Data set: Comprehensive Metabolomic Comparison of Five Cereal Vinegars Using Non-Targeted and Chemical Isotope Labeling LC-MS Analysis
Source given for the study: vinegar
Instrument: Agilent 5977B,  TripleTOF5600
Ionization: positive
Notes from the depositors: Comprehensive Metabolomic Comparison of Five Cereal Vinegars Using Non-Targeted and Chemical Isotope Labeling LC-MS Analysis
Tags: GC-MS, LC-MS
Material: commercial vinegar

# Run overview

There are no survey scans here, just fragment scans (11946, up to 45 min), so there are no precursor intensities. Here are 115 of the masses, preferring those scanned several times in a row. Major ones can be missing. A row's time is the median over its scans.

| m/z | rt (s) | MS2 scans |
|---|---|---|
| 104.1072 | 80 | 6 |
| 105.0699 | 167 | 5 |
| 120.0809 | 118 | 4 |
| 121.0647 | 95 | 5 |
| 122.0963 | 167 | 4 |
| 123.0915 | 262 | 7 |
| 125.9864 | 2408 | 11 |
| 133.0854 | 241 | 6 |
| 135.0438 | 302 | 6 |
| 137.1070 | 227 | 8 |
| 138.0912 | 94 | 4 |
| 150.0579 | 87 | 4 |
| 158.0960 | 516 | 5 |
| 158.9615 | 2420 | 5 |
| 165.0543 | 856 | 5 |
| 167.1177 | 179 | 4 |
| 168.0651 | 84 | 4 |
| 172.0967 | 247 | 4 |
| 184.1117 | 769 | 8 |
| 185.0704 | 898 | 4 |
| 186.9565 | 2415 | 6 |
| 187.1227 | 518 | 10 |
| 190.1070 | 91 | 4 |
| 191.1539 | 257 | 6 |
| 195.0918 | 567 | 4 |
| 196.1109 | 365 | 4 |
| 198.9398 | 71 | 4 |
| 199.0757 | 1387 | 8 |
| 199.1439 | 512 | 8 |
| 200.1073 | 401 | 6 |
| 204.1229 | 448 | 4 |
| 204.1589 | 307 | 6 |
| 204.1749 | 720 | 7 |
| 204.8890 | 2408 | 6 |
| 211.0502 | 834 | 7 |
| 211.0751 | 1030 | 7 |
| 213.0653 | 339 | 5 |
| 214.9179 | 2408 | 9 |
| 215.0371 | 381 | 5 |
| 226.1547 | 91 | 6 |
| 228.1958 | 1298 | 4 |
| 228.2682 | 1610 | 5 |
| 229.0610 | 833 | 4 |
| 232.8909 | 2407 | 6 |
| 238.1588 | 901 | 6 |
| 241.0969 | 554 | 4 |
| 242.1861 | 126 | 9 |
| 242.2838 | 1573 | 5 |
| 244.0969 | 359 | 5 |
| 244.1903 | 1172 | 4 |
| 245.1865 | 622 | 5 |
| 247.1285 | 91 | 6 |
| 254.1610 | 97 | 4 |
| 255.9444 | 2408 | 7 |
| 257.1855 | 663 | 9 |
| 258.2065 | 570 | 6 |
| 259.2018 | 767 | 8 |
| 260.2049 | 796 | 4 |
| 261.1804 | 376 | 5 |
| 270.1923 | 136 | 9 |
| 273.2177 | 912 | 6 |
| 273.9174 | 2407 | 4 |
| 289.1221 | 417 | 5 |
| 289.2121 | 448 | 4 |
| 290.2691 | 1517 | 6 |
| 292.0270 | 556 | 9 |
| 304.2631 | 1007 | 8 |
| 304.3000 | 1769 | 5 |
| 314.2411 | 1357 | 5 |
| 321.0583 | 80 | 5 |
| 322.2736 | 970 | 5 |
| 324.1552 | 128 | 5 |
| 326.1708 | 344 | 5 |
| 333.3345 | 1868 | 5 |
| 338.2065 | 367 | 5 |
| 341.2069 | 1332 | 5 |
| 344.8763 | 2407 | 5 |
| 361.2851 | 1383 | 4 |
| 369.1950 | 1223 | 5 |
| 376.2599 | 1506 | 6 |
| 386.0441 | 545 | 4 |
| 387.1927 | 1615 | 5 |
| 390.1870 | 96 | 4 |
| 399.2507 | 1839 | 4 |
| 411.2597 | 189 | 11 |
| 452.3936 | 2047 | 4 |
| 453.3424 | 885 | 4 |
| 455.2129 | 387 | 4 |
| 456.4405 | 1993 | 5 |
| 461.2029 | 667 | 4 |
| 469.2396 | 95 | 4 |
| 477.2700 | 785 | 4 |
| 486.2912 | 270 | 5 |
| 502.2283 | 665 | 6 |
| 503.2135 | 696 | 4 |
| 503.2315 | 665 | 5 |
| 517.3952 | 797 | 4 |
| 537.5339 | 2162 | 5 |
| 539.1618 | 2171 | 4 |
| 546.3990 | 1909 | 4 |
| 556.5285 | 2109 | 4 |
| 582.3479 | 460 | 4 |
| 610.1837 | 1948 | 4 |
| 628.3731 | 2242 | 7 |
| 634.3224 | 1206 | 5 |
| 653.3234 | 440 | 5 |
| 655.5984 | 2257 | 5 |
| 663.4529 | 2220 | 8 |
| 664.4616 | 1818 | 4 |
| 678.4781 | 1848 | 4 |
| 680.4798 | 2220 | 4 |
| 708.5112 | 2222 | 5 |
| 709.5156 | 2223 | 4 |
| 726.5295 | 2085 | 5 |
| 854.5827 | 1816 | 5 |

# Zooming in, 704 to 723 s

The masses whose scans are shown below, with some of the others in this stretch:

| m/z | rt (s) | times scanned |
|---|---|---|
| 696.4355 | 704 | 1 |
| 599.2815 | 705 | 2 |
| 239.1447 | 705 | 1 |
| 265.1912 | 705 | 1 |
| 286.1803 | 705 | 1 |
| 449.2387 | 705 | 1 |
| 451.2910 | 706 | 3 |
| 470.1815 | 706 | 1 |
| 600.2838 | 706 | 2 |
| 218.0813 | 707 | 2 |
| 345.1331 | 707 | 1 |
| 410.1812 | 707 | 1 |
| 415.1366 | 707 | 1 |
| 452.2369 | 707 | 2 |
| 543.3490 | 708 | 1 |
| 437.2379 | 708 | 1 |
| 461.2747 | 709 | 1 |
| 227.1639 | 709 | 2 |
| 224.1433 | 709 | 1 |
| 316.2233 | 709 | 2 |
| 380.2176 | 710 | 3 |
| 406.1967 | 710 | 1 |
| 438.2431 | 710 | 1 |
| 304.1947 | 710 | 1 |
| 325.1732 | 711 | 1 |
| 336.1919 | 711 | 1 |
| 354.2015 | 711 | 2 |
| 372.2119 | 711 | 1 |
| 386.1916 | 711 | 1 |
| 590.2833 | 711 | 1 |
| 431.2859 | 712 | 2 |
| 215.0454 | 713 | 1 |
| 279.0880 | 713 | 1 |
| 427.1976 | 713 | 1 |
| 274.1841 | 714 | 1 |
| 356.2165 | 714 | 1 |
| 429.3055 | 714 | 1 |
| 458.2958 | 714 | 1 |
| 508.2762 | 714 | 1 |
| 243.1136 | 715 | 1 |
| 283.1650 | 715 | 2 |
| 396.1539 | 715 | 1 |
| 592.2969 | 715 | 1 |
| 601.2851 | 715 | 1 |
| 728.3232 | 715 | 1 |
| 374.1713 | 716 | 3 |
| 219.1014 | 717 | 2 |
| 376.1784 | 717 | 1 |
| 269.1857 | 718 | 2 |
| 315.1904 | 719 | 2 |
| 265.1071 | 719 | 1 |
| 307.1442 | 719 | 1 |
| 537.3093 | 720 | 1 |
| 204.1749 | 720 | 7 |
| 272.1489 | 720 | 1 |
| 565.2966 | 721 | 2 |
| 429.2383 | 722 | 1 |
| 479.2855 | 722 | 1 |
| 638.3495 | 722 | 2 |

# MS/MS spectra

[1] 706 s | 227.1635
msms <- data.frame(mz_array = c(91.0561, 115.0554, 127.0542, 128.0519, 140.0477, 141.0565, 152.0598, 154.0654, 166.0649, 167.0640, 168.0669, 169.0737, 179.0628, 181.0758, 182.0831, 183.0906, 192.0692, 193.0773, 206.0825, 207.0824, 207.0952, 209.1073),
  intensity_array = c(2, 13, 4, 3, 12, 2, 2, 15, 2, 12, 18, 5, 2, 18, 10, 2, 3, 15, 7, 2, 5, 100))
Best ion formula, uncertain: C13H23O3+. A better scan would help confirm this. Some main peaks are unassigned, so the spectrum may be mixed.

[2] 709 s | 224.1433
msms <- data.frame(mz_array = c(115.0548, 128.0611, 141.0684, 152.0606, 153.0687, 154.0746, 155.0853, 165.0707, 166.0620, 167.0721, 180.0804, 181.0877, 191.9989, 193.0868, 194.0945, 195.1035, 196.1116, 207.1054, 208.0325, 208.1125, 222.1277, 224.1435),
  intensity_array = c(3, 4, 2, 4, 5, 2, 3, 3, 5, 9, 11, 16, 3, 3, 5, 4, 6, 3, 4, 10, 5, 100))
Best ion formula, uncertain: C16H18N+. The call may need more than this one scan.

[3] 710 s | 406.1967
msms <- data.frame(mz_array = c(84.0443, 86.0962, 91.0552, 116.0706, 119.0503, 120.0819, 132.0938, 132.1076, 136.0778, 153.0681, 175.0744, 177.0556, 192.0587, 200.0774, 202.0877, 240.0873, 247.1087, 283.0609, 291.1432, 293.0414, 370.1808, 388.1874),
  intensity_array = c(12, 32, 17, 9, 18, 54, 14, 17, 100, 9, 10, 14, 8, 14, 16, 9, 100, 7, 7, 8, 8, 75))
C20H28N3O6+; most likely C20H27N3O6 as [M+H]+. No structure assigned. Confidence 0.79.
Assigned peaks: 84.0443: C4H6NO+; 86.0962: C5H12N+; 91.0552: C7H7+; 116.0706: C5H10NO2+; 119.0503: C8H7O+; 120.0819: C8H10N+; 132.0938: C10H12+•; 177.0556: C10H9O3+; 202.0877: C12H12NO2+; 240.0873: C11H14NO5+; 247.1087: C13H15N2O3+; 388.1874: C20H26N3O5+

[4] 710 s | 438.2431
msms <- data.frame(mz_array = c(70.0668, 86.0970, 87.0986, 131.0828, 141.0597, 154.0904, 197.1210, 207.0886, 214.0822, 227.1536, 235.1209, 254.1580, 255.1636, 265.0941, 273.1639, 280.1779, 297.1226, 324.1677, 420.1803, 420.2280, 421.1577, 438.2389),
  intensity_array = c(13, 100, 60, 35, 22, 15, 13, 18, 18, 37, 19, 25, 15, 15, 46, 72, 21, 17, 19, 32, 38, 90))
C21H33N4O6+; most likely C21H32N4O6 as [M+H]+. No structure assigned. Confidence 0.86. Class: Polypeptides. The selected precursor is its M+1 isotope peak.

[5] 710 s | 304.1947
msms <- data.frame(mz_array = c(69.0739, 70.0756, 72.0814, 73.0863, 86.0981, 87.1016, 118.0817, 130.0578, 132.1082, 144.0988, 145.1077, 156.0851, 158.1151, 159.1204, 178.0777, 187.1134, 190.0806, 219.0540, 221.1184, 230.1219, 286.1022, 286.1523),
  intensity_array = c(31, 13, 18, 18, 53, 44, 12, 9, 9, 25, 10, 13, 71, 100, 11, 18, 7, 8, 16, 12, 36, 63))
Ion formula C14H27N2O5+; adduct and structure open. The selected precursor is its M+1 isotope peak.

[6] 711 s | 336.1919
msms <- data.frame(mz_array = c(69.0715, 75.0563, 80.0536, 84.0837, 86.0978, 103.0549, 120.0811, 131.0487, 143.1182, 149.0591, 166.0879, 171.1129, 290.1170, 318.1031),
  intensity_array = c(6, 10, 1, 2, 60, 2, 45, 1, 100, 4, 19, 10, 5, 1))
C17H26N3O4+; most likely C17H25N3O4 as [M+H]+. No structure assigned. Confidence 0.99.
Structure candidates for C17H25N3O4 [M+H]+, most likely first: Gly-Ile-Phe, CCC(C)C(NC(=O)CN)C(=O)NC(Cc1ccccc1)C(=O)O, p=0.22; Gly-Leu-Phe, CC(C)CC(NC(=O)CN)C(=O)NC(Cc1ccccc1)C(=O)O, p=0.19; something else, p=0.59
Assigned peaks: 75.0563: C2H7N2O+; 86.0978: C5H12N+; 120.0811: C8H10N+; 143.1182: C7H15N2O+; 171.1129: C8H15N2O2+

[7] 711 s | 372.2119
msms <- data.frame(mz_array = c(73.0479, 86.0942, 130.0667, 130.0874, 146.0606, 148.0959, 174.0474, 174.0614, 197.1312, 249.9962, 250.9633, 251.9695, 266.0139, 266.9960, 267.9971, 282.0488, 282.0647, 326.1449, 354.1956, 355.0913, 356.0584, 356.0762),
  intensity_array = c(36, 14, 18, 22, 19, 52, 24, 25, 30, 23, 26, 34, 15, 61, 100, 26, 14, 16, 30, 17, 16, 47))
Low-mass fragments fit 130.0874 C6H12NO2+. No formula scored well. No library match.

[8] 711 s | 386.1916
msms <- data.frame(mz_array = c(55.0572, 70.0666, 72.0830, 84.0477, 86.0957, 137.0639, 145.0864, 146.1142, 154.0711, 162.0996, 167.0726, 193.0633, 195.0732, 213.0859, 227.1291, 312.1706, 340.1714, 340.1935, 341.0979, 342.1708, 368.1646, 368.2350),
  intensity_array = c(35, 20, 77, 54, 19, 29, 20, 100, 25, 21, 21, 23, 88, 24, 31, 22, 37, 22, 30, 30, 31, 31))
Low-mass fragments fit 86.0957 C5H12N+. No formula scored well. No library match.

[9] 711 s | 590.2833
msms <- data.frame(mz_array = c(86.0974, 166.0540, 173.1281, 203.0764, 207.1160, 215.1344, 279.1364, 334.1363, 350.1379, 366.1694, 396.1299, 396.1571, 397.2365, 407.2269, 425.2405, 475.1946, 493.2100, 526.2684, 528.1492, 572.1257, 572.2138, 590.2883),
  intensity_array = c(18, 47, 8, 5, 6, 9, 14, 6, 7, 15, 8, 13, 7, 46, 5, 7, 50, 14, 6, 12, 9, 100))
Losses from the precursor: CH2O2 + H2O to 526.2684. Low-mass fragments fit 86.0974 C5H12N+. No formula scored well. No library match.

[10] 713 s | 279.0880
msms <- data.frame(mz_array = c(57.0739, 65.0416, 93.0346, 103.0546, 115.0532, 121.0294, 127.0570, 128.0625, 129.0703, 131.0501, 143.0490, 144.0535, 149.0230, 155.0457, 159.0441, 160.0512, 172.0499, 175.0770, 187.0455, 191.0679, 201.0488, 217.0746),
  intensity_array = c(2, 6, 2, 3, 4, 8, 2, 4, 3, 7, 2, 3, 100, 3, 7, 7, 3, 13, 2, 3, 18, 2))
Formula candidates: C12H12FN4O3+, score 0.08. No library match.

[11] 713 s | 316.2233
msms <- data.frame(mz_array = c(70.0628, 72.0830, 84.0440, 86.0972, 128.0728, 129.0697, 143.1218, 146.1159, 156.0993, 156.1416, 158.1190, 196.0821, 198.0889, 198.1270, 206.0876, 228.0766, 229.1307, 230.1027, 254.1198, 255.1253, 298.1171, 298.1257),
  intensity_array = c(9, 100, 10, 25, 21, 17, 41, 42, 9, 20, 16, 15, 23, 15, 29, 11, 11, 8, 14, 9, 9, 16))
Best ion formula, uncertain: C15H30N3O4+. A better scan would help confirm this. Some main peaks are unassigned, so the spectrum may be mixed.

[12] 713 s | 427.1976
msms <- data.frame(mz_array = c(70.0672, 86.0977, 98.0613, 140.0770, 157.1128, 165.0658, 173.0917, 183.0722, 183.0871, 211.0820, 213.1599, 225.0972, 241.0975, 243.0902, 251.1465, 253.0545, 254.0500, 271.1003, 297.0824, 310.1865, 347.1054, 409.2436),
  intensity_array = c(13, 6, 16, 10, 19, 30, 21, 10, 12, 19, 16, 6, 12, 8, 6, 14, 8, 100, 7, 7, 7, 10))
C22H27N4O5+; most likely C22H26N4O5 as [M+H]+. No structure assigned. A better scan would help confirm this. Confidence 0.79.
Structure candidates for C22H26N4O5 [M+H]+, most likely first: PheGlyGlyPhe, NC(Cc1ccccc1)C(=O)NCC(=O)NCC(=O)NC(Cc1ccccc1)C(=O)O, p=0.09; NCC(=O)NC(Cc1ccccc1)C(=O)NCC(=O)NC(Cc1ccccc1)C(=O)O (in silico), p=0.07; something else, p=0.84
Assigned peaks: 86.0977: C5H12N+; 98.0613: C5H8NO+; 165.0658: C8H9N2O2+; 173.0917: C7H13N2O3+; 183.0871: C7H11N4O2+; 211.0820: C8H11N4O3+; 213.1599: C11H21N2O2+; 225.0972: C9H13N4O3+; 241.0975: C14H13N2O2+; 271.1003: C19H13NO+•

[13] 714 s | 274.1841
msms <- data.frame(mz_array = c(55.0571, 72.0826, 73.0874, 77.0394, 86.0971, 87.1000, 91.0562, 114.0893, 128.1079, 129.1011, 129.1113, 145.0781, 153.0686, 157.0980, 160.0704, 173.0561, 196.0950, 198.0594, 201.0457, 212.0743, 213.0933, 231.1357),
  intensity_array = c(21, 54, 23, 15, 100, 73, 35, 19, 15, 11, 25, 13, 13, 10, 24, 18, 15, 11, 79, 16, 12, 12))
Best ion formula, uncertain: C13H25N2O4+. The selected precursor is its M+1 isotope peak.

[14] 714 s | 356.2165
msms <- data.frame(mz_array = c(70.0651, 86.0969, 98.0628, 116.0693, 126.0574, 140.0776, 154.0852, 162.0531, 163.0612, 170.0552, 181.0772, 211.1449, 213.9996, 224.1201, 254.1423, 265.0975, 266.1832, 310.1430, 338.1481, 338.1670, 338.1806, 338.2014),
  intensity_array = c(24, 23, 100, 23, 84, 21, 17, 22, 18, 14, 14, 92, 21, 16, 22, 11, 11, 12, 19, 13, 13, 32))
Low-mass fragments fit 86.0969 C5H12N+, 70.0651 C4H8N+. No formula scored well. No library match.

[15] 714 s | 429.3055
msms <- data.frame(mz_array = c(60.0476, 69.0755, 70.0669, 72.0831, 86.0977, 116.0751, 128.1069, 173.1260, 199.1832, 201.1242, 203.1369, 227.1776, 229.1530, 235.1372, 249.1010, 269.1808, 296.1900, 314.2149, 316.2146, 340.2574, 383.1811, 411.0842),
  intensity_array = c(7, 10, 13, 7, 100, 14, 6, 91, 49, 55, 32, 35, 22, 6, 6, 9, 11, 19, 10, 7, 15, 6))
Best ion formula, uncertain: C21H41N4O5+. The call may need more than this one scan.

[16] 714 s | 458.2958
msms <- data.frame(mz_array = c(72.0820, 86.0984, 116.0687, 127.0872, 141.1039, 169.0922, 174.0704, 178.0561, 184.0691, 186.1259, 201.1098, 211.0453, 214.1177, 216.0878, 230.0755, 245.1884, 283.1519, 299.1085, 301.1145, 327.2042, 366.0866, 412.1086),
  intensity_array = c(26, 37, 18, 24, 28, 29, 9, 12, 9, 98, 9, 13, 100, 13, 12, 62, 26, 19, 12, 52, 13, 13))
Best ion formula, uncertain: C21H40N5O6+. Confidence 0.59.
Assigned peaks: 72.0820: C4H10N+; 127.0872: C6H11N2O+; 211.0453: C7H7N4O4+; 214.1177: C9H16N3O3+; 283.1519: C13H21N3O4+•; 301.1145: C11H17N4O6+; 327.2042: C15H27N4O4+

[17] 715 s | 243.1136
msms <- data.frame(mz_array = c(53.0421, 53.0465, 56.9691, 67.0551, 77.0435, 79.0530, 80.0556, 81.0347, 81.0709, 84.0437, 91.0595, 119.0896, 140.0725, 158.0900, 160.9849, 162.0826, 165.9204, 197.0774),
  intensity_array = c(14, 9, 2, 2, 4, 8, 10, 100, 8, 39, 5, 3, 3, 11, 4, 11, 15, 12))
Low-mass fragments fit 81.0709 C6H9+, 81.0347 C5H5O+. Formula candidates: C14H15N2O2+, score 0.24. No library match.

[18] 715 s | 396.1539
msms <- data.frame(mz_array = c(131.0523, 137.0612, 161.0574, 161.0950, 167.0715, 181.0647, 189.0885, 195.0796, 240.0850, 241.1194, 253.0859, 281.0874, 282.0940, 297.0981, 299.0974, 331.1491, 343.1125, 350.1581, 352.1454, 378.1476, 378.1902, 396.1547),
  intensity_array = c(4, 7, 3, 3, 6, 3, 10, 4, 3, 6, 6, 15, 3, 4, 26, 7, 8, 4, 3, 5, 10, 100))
Ion formula C19H23N3NaO5+; adduct and structure open. This ion alone may not settle the call.

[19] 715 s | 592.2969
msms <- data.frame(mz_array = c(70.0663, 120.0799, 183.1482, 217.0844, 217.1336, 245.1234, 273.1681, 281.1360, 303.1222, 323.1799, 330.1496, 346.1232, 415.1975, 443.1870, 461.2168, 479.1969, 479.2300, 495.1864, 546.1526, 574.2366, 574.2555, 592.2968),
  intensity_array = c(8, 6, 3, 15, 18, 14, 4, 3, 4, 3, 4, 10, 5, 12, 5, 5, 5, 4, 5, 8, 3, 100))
Best ion formula, uncertain: C28H42N5O9+. Confidence 0.54.
Structure candidates for C28H41N5O9 [M+H]+, most likely first: CCC(C)C(NC(=O)C1CCCN1C(=O)C(N)CCC(=O)O)C(=O)NC(Cc1ccc(O)cc1)C(=O)NC(C)C(=O)O, p=0.07; CC(C)CC(N)C(=O)N1CCCC1C(=O)NC(CCC(=O)O)C(=O)NC(CO)C(=O)NC(Cc1ccccc1)C(=O)O, p=0.03; something else, p=0.90
Assigned peaks: 70.0663: C4H8N+; 217.0844: C11H11N3O2+•; 217.1336: C13H17N2O+; 245.1234: C9H17N4O4+; 281.1360: C10H21N2O7+; 330.1496: C10H24N3O9+; 346.1232: C13H20N3O8+; 443.1870: C26H25N3O4+•; 479.1969: C25H27N4O6+; 592.2968: precursor

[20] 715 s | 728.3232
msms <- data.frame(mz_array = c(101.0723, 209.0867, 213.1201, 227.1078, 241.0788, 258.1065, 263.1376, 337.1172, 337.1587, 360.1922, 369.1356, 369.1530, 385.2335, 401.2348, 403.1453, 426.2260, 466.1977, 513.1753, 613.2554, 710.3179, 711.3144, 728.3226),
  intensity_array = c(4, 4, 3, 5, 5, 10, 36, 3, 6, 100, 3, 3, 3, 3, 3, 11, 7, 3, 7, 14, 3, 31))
C34H46N7O11+; most likely C34H45N7O11 as [M+H]+. No structure assigned. Confidence 0.78.
Assigned peaks: 101.0723: C4H9N2O+; 227.1078: C15H15O2+; 241.0788: C5H13N4O7+; 337.1587: C25H21O+; 710.3179: C34H44N7O10+; 728.3226: precursor

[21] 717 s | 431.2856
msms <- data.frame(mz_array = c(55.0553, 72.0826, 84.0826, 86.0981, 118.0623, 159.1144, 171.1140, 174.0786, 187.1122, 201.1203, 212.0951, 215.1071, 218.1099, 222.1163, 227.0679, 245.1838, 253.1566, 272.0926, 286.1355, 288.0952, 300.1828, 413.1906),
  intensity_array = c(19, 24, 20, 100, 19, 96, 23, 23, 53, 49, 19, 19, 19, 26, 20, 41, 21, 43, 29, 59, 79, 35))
Low-mass fragments fit 55.0553 C4H7+. No formula scored well. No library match.

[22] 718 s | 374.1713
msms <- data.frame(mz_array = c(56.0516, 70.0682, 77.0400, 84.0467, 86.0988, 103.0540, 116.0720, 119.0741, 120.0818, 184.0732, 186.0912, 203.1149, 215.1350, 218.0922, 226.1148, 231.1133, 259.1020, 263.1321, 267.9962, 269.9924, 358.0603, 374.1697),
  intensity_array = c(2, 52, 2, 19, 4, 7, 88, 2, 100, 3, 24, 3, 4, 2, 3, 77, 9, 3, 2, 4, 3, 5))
[M+H]+ of C19H23N3O5; a weak lead is O=C1CCC(C(=O)NC(Cc2ccccc2)C(=O)N2CCCC2C(=O)O)N1 or something close to it. Confidence 0.59.
Assigned peaks: 103.0540: C8H7+; 116.0720: C5H10NO2+; 120.0818: C8H10N+; 186.0912: C12H12NO+; 231.1133: C13H15N2O2+; 374.1697: precursor

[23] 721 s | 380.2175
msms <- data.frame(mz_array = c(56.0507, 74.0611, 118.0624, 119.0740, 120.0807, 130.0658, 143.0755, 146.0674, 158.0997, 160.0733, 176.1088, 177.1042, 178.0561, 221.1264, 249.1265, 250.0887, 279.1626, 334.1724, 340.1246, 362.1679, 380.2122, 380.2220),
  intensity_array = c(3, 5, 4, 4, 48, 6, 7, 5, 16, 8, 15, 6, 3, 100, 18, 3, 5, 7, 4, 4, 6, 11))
[M+H]+ of C19H29N3O5; a weak lead is Thr-Phe-Leu, CC(C)CC(NC(=O)C(Cc1ccccc1)NC(=O)C(N)C(C)O)C(=O)O or something close to it. Confidence 0.50. Class: Polypeptides.
Structure candidates for C19H29N3O5 [M+H]+, most likely first: Thr-Phe-Leu, CC(C)CC(NC(=O)C(Cc1ccccc1)NC(=O)C(N)C(C)O)C(=O)O, p=0.22; Thr-Phe-Ile, CCC(C)C(NC(=O)C(Cc1ccccc1)NC(=O)C(N)C(C)O)C(=O)O, p=0.09; something else, p=0.69
Assigned peaks: 74.0611: C3H8NO+; 120.0807: C8H10N+; 130.0658: C9H8N+; 380.2220: precursor

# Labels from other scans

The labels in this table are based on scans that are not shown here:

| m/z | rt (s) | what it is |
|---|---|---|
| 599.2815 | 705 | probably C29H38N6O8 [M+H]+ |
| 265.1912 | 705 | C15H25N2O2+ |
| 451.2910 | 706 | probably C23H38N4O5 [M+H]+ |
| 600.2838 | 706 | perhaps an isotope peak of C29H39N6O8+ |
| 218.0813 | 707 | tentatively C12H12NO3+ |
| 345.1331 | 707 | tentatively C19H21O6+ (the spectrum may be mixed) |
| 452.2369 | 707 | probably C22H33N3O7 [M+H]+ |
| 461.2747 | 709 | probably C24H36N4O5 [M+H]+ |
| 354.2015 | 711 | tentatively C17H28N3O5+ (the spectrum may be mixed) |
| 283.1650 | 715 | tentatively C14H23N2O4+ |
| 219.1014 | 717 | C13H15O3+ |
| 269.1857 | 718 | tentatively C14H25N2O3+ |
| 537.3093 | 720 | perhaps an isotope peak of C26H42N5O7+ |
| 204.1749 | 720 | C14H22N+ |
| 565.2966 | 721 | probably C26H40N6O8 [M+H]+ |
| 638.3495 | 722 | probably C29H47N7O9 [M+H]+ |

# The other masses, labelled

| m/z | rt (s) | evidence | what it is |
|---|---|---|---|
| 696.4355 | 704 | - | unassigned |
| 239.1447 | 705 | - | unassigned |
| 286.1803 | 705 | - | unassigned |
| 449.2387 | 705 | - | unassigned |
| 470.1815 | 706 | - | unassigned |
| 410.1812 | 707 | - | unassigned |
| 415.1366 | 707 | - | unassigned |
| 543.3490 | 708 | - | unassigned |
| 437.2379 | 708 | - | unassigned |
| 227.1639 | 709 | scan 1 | tentatively C13H23O3+ (the spectrum may be mixed) |
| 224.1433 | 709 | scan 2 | tentatively C16H18N+ |
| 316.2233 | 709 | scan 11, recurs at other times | tentatively C15H30N3O4+ (the spectrum may be mixed) (perhaps background, or a peak's tail) |
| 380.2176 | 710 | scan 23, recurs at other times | tentatively Thr-Phe-Leu or an isomer, C19H29N3O5 [M+H]+ (perhaps background, or a peak's tail) |
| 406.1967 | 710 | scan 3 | probably C20H27N3O6 [M+H]+ |
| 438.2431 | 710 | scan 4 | perhaps an isotope peak of C21H33N4O6+ |
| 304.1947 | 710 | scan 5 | perhaps an isotope peak of C14H27N2O5+ |
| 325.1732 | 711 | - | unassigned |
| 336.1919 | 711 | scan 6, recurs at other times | probably C17H25N3O4 [M+H]+ (perhaps background, or a peak's tail) |
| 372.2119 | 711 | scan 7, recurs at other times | unassigned (perhaps background, or a peak's tail) |
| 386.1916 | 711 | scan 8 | unassigned |
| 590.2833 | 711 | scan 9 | unassigned |
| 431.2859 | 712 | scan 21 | unassigned |
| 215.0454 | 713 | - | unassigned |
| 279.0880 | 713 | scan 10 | unassigned |
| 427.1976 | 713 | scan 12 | probably C22H26N4O5 [M+H]+ |
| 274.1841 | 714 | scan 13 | perhaps an isotope peak of C13H25N2O4+ |
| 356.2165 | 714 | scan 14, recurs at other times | unassigned (perhaps background, or a peak's tail) |
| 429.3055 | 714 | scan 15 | tentatively C21H41N4O5+ |
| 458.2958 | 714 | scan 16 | tentatively C21H40N5O6+ |
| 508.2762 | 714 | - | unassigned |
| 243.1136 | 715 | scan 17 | unassigned |
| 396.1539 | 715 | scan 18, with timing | probably [M+Na]+ of the molecule that gives 374.1713 (C19H23N3O5) |
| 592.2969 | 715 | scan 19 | tentatively C28H42N5O9+ |
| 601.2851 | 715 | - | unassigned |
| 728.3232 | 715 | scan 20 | probably C34H45N7O11 [M+H]+ |
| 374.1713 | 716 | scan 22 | tentatively O=C1CCC(C(=O)NC(Cc2ccccc2)C(=O)N2CCCC2C(=O)O)N1 or an isomer, C19H23N3O5 [M+H]+ |
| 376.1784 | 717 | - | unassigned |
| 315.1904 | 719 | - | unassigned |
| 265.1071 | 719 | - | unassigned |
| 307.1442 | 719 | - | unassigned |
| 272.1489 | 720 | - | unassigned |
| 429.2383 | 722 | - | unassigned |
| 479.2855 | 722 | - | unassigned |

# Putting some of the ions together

- At 716 s, 2 masses probably come from one molecule, tentatively O=C1CCC(C(=O)NC(Cc2ccccc2)C(=O)N2CCCC2C(=O)O)N1 or an isomer (C19H23N3O5): 374.1713 [M+H]+ and 396.1539 [M+Na]+.